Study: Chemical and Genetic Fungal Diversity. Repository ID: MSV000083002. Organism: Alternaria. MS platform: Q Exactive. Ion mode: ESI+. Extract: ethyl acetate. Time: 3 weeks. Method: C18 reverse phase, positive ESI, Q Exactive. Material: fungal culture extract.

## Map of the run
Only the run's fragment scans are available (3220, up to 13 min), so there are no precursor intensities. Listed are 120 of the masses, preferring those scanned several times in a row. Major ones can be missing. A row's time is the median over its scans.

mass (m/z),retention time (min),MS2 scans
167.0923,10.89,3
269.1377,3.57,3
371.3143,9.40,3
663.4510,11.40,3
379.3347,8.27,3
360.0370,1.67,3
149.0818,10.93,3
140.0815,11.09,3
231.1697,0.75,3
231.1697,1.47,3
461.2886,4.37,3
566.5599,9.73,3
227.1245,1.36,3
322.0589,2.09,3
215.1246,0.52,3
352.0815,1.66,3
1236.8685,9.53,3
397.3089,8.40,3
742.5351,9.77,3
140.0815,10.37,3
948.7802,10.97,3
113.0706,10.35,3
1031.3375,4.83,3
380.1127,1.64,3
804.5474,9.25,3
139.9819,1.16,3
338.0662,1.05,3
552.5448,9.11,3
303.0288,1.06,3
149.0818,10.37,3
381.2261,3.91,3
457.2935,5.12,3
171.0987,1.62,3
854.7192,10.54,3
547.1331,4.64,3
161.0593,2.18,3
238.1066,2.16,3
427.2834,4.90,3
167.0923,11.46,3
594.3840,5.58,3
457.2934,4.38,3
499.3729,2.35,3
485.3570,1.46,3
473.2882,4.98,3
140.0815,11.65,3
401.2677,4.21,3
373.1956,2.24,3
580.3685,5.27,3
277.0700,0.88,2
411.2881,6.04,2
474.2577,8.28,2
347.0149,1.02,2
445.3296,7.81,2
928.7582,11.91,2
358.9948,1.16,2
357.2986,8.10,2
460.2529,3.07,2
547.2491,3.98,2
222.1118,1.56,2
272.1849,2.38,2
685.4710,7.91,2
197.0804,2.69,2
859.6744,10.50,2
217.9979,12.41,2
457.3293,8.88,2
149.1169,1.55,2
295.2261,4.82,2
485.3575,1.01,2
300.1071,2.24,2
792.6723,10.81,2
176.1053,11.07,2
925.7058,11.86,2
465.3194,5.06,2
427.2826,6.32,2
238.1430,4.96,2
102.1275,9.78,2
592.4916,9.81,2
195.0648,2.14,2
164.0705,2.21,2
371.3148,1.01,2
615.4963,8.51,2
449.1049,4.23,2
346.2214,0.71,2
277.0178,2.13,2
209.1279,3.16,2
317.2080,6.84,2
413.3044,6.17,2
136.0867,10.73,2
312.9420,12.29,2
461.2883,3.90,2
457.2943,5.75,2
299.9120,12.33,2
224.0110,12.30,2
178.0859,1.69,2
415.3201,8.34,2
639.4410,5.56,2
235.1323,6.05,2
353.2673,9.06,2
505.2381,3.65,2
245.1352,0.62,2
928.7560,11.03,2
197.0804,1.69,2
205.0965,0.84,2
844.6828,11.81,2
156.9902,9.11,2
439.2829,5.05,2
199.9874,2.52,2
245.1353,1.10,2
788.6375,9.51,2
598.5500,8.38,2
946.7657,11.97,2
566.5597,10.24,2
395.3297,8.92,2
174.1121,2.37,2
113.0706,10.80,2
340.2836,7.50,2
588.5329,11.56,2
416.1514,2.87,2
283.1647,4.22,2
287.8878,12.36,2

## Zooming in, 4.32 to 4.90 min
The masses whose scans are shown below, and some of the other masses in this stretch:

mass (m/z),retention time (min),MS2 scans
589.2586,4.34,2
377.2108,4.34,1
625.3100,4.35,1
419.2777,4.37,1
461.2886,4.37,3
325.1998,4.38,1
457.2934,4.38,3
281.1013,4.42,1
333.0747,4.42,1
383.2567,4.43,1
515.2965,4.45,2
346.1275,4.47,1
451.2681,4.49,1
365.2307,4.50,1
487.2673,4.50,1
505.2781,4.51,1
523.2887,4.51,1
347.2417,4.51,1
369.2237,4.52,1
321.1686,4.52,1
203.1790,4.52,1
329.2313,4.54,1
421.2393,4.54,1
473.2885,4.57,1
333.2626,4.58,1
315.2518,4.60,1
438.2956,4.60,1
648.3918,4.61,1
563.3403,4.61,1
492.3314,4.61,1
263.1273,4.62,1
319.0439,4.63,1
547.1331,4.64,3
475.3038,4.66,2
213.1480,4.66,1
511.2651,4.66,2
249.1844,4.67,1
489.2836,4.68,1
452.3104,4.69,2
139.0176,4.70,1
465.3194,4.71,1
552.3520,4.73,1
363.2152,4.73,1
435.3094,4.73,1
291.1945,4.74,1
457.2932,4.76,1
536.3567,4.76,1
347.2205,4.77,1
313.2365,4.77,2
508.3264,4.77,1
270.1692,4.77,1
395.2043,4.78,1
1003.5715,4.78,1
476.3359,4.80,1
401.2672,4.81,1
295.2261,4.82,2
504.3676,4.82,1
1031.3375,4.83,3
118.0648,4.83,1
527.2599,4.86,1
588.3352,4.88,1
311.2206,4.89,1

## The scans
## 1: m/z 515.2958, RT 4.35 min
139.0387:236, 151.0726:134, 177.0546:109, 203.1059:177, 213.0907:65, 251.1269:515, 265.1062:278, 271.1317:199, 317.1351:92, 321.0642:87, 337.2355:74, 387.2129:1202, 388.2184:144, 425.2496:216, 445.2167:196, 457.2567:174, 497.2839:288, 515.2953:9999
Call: Tentative formulas, best first: C25H43N2O9+ 0.29. Fragments with one fitting formula: 139.0387 C7H7O3+.

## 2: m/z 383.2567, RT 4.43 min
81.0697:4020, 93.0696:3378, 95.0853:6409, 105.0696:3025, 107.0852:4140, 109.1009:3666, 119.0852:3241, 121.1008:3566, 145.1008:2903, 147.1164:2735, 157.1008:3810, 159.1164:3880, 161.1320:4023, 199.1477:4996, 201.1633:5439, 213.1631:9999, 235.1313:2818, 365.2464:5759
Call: Level 3: related to the [M+H-H2O]+ ion of 9-acetyl-17-hydroxy-10,14-dimethyl-20-oxahexacyclo[11.9.0.0<2,10>.0<4,9>.0<14, 19>.0<19,21>]docosane, CC(=O)C12CCCCC1CC1C3CC4OC45CC(O)CCC5(C)C3CCC12C, with +O -H2 (+13.9793 Da). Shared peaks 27, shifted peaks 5. That gives C25H35O3+. The formula is firmer than the structure.

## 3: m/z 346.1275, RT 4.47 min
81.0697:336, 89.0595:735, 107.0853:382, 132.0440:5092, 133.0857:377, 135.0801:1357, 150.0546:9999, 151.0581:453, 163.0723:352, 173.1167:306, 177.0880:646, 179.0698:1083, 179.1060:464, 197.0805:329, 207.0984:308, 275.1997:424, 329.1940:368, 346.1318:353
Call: Ion C18H20NO6+, likely [M+H]+ of C18H19NO6; structure open. (p = 0.78)

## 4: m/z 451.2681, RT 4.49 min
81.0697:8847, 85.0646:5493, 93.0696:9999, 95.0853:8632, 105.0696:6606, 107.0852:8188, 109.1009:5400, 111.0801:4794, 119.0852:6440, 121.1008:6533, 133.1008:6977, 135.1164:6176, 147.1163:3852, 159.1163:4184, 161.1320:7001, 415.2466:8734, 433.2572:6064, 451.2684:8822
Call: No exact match. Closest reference: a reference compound, CC1CCC2(CO)C(C(=O)O)=CCCC2C1(C)CCC(CO)CCO ([M+H-2H2O]+ 319.2268), shifted by +132.0423 (+C5H8O4). (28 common, 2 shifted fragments) That gives C25H39O7+. The link is tentative.

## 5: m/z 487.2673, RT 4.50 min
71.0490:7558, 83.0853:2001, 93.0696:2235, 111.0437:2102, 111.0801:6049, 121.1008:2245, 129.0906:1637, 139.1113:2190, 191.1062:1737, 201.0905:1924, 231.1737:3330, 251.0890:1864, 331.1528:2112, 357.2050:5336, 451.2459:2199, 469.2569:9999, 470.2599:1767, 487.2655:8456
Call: The ion is C28H39O7+. (p = 0.99)

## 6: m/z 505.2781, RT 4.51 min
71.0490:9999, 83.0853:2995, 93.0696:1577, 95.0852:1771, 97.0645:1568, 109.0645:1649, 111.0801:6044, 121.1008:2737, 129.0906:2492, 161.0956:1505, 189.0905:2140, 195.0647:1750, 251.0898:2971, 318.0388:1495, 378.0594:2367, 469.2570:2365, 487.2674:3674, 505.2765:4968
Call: The ion is C28H41O8+. (p = 0.93)

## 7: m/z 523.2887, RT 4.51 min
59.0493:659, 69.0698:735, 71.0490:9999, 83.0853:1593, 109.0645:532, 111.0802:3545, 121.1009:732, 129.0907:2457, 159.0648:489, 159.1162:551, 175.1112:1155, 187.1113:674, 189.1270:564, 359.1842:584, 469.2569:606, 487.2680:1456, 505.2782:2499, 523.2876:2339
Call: The ion is C28H43O9+. (p = 0.93)

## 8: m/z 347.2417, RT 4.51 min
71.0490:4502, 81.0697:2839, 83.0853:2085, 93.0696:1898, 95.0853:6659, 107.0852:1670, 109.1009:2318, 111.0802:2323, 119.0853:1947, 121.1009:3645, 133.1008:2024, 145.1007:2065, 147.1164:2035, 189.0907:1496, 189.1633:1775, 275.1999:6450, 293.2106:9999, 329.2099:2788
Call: Ion C18H35O6+, likely [M+H]+ of C18H34O6; structure open. (p = 0.96) Class: Fatty Acyls.

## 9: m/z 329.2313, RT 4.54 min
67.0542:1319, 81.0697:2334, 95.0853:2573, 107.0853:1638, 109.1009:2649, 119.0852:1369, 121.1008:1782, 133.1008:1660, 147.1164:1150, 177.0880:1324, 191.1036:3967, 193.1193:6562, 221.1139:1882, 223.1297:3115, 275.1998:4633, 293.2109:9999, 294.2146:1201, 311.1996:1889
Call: The ion is C18H33O5+. (p = 0.97)

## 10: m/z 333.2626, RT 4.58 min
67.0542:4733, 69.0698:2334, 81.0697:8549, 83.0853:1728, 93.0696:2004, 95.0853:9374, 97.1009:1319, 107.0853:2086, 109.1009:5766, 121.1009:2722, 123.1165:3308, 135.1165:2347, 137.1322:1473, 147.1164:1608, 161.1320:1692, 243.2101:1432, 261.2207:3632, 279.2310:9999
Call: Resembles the [M+H]+ spectrum of 13,14-dihydro Prostaglandin F1-alpha (CCCCCC(O)CCC1C(O)CC(O)C1CCCCCCC(=O)O, m/z 359.2792); the precursor differs by -C2H2. (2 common, 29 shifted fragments) Likely C18H36O5, observed as [M+H]+. Suggests C2H2 fewer. The scaffold is a hypothesis.

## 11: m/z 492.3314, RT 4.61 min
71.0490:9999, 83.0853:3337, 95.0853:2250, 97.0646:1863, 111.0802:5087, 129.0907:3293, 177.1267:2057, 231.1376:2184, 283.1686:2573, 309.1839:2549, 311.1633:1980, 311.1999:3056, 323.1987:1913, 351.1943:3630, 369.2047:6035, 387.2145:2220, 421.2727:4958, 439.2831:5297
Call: Ion formula probably C28H46NO6+. Another ion of the same compound would help confirm this. (p = 0.51)

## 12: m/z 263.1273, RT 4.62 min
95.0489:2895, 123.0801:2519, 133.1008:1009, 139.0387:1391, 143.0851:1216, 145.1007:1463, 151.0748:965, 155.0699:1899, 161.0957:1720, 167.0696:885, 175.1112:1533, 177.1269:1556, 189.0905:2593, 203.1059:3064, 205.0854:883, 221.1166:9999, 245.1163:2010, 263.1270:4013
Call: The ion is C15H19O4+. (p = 1.00)

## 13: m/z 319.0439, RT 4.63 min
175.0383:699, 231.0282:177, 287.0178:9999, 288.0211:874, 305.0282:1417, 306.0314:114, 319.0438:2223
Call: The ion is C15H11O8+. (p = 1.00)

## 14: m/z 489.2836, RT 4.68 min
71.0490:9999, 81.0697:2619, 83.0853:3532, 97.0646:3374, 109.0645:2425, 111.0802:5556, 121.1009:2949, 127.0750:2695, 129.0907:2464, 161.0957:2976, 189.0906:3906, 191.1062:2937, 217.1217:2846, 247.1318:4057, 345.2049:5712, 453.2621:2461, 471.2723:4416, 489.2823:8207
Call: The ion is C28H41O7+. (p = 0.99)

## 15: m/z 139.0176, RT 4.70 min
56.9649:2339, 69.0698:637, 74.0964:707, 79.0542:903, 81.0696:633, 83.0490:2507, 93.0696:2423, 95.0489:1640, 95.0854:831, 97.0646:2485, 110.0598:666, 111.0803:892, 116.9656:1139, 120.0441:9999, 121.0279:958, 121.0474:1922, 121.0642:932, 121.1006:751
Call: Probably not a sample metabolite as such: calcium adduct ion, CaC4H7N2O+. A better scan would help confirm this. (p = 0.77)

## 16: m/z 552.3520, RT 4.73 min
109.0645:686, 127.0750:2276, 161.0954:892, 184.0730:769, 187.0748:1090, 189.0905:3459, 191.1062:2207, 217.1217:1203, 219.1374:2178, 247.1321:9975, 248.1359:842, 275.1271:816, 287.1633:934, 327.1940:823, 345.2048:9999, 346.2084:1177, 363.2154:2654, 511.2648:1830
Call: Fragments with one fitting formula: 127.0750 C7H11O2+, 109.0645 C7H9O+.

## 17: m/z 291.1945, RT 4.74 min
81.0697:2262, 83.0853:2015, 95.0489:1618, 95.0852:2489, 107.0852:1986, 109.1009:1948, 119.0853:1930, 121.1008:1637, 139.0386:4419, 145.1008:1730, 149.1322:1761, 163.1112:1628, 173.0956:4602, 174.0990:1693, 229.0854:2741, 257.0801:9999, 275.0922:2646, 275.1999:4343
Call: The ion is C18H27O3+. (p = 0.99)

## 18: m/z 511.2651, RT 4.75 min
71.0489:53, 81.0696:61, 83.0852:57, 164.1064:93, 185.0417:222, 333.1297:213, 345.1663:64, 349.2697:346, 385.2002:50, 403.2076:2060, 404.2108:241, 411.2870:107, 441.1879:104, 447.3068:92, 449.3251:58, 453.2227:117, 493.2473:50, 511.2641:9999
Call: Ion C28H40NaO7+, likely [M+Na]+ of C28H40O7; structure open. (p = 0.80)

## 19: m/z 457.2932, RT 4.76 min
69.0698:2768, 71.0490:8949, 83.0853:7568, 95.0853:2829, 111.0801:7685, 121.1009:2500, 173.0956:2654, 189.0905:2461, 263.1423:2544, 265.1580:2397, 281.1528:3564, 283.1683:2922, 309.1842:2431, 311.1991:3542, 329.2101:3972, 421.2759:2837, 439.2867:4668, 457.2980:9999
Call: Tentative formulas, best first: C28H41O5+ 0.70. Fragments with one fitting formula: 111.0801 C7H11O+, 95.0853 C7H11+, 83.0853 C6H11+, 71.0490 C4H7O+, 69.0698 C5H9+.

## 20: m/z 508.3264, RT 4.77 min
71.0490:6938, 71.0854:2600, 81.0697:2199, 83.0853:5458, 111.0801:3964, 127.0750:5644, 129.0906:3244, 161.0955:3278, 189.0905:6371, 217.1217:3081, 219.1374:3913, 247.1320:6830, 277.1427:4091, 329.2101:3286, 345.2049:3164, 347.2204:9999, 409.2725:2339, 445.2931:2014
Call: Ion C28H46NO7+, likely [M+NH4]+ of C28H42O7; structure open. (p = 0.83)

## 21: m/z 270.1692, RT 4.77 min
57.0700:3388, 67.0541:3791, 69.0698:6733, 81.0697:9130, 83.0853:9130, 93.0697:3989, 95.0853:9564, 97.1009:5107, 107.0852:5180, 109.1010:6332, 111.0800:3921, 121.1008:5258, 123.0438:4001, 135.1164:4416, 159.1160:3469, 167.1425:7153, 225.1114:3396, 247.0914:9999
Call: The ion is C14H24NO4+. (p = 1.00)

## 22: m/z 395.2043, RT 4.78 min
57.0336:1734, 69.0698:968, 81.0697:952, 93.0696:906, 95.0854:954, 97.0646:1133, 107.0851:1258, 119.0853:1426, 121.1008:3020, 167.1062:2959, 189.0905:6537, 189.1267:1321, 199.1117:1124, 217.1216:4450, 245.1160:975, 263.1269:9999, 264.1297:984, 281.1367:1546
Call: Ion C21H31O7+, likely [M+H]+ of C21H30O7; structure open. A better scan would help confirm this. (p = 0.78).
Candidates for C21H30O7 [M+H]+, with the chance of each:
28% Emerone C, Cc1oc(=O)c2c(c1C)OC1(C)C(C2)C(C)C(C)(O)OC1C(O)C(=O)C(C)C
72% other

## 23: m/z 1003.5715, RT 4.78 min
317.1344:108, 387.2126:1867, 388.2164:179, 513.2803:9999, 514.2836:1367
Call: Elutes with scan 20, and together they fit one molecule, C28H42O7, as [M+NH4]+ there and [2M+Na]+ here. That would make the ion C56H84NaO14+.

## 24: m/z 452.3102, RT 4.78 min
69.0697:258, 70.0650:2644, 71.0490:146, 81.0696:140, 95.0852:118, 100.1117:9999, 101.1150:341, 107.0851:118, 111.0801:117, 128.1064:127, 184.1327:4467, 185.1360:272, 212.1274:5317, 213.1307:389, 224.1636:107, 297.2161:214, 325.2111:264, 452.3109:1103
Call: Ion formula probably C24H42N3O5+. (p = 0.81) Class: Peptidomimetics.

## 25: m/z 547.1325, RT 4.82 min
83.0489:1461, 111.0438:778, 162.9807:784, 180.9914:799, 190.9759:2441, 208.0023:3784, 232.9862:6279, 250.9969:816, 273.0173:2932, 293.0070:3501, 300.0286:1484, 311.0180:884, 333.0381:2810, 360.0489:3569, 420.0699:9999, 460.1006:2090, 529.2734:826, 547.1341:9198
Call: Tentative formulas, best first: C20H27N4O12S+ 0.28. Fragments with one fitting formula: 111.0438 C6H7O2+, 83.0489 C5H7O+.

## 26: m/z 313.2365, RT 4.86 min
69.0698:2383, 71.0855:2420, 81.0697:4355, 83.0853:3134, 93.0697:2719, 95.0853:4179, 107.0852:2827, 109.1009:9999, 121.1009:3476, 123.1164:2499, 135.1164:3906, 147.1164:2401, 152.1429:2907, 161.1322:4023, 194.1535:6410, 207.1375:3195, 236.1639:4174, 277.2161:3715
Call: Tentatively the lipid FA 18:2;O2 (C18H32O4, [M+H]+). (p = 0.60)

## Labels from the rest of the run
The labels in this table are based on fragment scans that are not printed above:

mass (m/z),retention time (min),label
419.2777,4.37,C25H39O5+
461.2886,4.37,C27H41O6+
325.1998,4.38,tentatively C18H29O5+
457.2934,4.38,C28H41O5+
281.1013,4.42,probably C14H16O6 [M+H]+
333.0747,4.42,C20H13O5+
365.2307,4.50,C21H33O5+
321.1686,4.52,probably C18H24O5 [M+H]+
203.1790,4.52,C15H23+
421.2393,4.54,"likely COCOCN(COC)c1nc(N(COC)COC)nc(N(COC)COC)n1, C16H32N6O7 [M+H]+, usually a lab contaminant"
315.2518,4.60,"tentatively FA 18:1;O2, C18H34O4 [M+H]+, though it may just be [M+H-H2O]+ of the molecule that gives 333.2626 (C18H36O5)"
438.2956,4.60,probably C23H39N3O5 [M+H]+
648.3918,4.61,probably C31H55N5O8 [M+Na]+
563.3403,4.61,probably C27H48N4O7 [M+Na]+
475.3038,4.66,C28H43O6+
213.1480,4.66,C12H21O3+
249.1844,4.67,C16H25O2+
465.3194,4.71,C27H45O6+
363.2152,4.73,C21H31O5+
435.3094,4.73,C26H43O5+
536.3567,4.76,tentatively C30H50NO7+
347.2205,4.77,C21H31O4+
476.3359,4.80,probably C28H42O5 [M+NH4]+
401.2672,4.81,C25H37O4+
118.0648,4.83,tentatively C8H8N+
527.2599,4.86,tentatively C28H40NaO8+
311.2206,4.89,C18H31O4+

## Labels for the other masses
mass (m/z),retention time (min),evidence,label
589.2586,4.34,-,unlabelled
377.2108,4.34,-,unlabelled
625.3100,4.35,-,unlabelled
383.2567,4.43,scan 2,C25H35O3+
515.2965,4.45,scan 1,unlabelled
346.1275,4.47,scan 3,probably C18H19NO6 [M+H]+
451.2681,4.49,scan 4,C25H39O7+
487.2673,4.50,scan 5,C28H39O7+
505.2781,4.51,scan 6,C28H41O8+
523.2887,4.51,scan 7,C28H43O9+
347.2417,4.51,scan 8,probably C18H34O6 [M+H]+
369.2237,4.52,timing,probably [M+Na]+ of the molecule that gives 347.2417 (C18H34O6)
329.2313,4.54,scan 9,C18H33O5+
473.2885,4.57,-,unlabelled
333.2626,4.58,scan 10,probably C18H36O5 [M+H]+
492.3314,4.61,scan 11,tentatively C28H46NO6+
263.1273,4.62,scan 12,C15H19O4+
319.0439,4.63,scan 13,C15H11O8+
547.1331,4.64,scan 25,unlabelled
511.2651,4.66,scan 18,probably C28H40O7 [M+Na]+
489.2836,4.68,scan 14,C28H41O7+
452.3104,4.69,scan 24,tentatively C24H42N3O5+
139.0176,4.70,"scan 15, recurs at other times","probably a calcium adduct ion (perhaps background, or a peak's tail)"
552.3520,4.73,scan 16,unlabelled
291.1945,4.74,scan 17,C18H27O3+
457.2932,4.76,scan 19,unlabelled
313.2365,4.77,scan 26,"tentatively FA 18:2;O2, C18H32O4 [M+H]+"
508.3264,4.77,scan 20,probably C28H42O7 [M+NH4]+
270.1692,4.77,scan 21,C14H24NO4+
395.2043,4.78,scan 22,probably C21H30O7 [M+H]+
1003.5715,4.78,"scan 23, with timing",probably [2M+Na]+ of the molecule that gives 508.3264 (C28H42O7)
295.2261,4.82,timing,probably [M+H-H2O]+ of the molecule that gives 313.2365 (tentatively FA 18:2;O2)
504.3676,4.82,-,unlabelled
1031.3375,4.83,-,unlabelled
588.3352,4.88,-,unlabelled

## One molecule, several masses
- At 4.51 min, 2 masses probably come from one molecule, C18H34O6: 347.2417 [M+H]+ and 369.2237 [M+Na]+.
- At 4.77 min, 2 masses probably come from one molecule, tentatively FA 18:2;O2 (C18H32O4): 313.2365 [M+H]+ and 295.2261 [M+H-H2O]+.
- At 4.77 min, 2 masses probably come from one molecule, C28H42O7: 508.3264 [M+NH4]+ and 1003.5715 [2M+Na]+.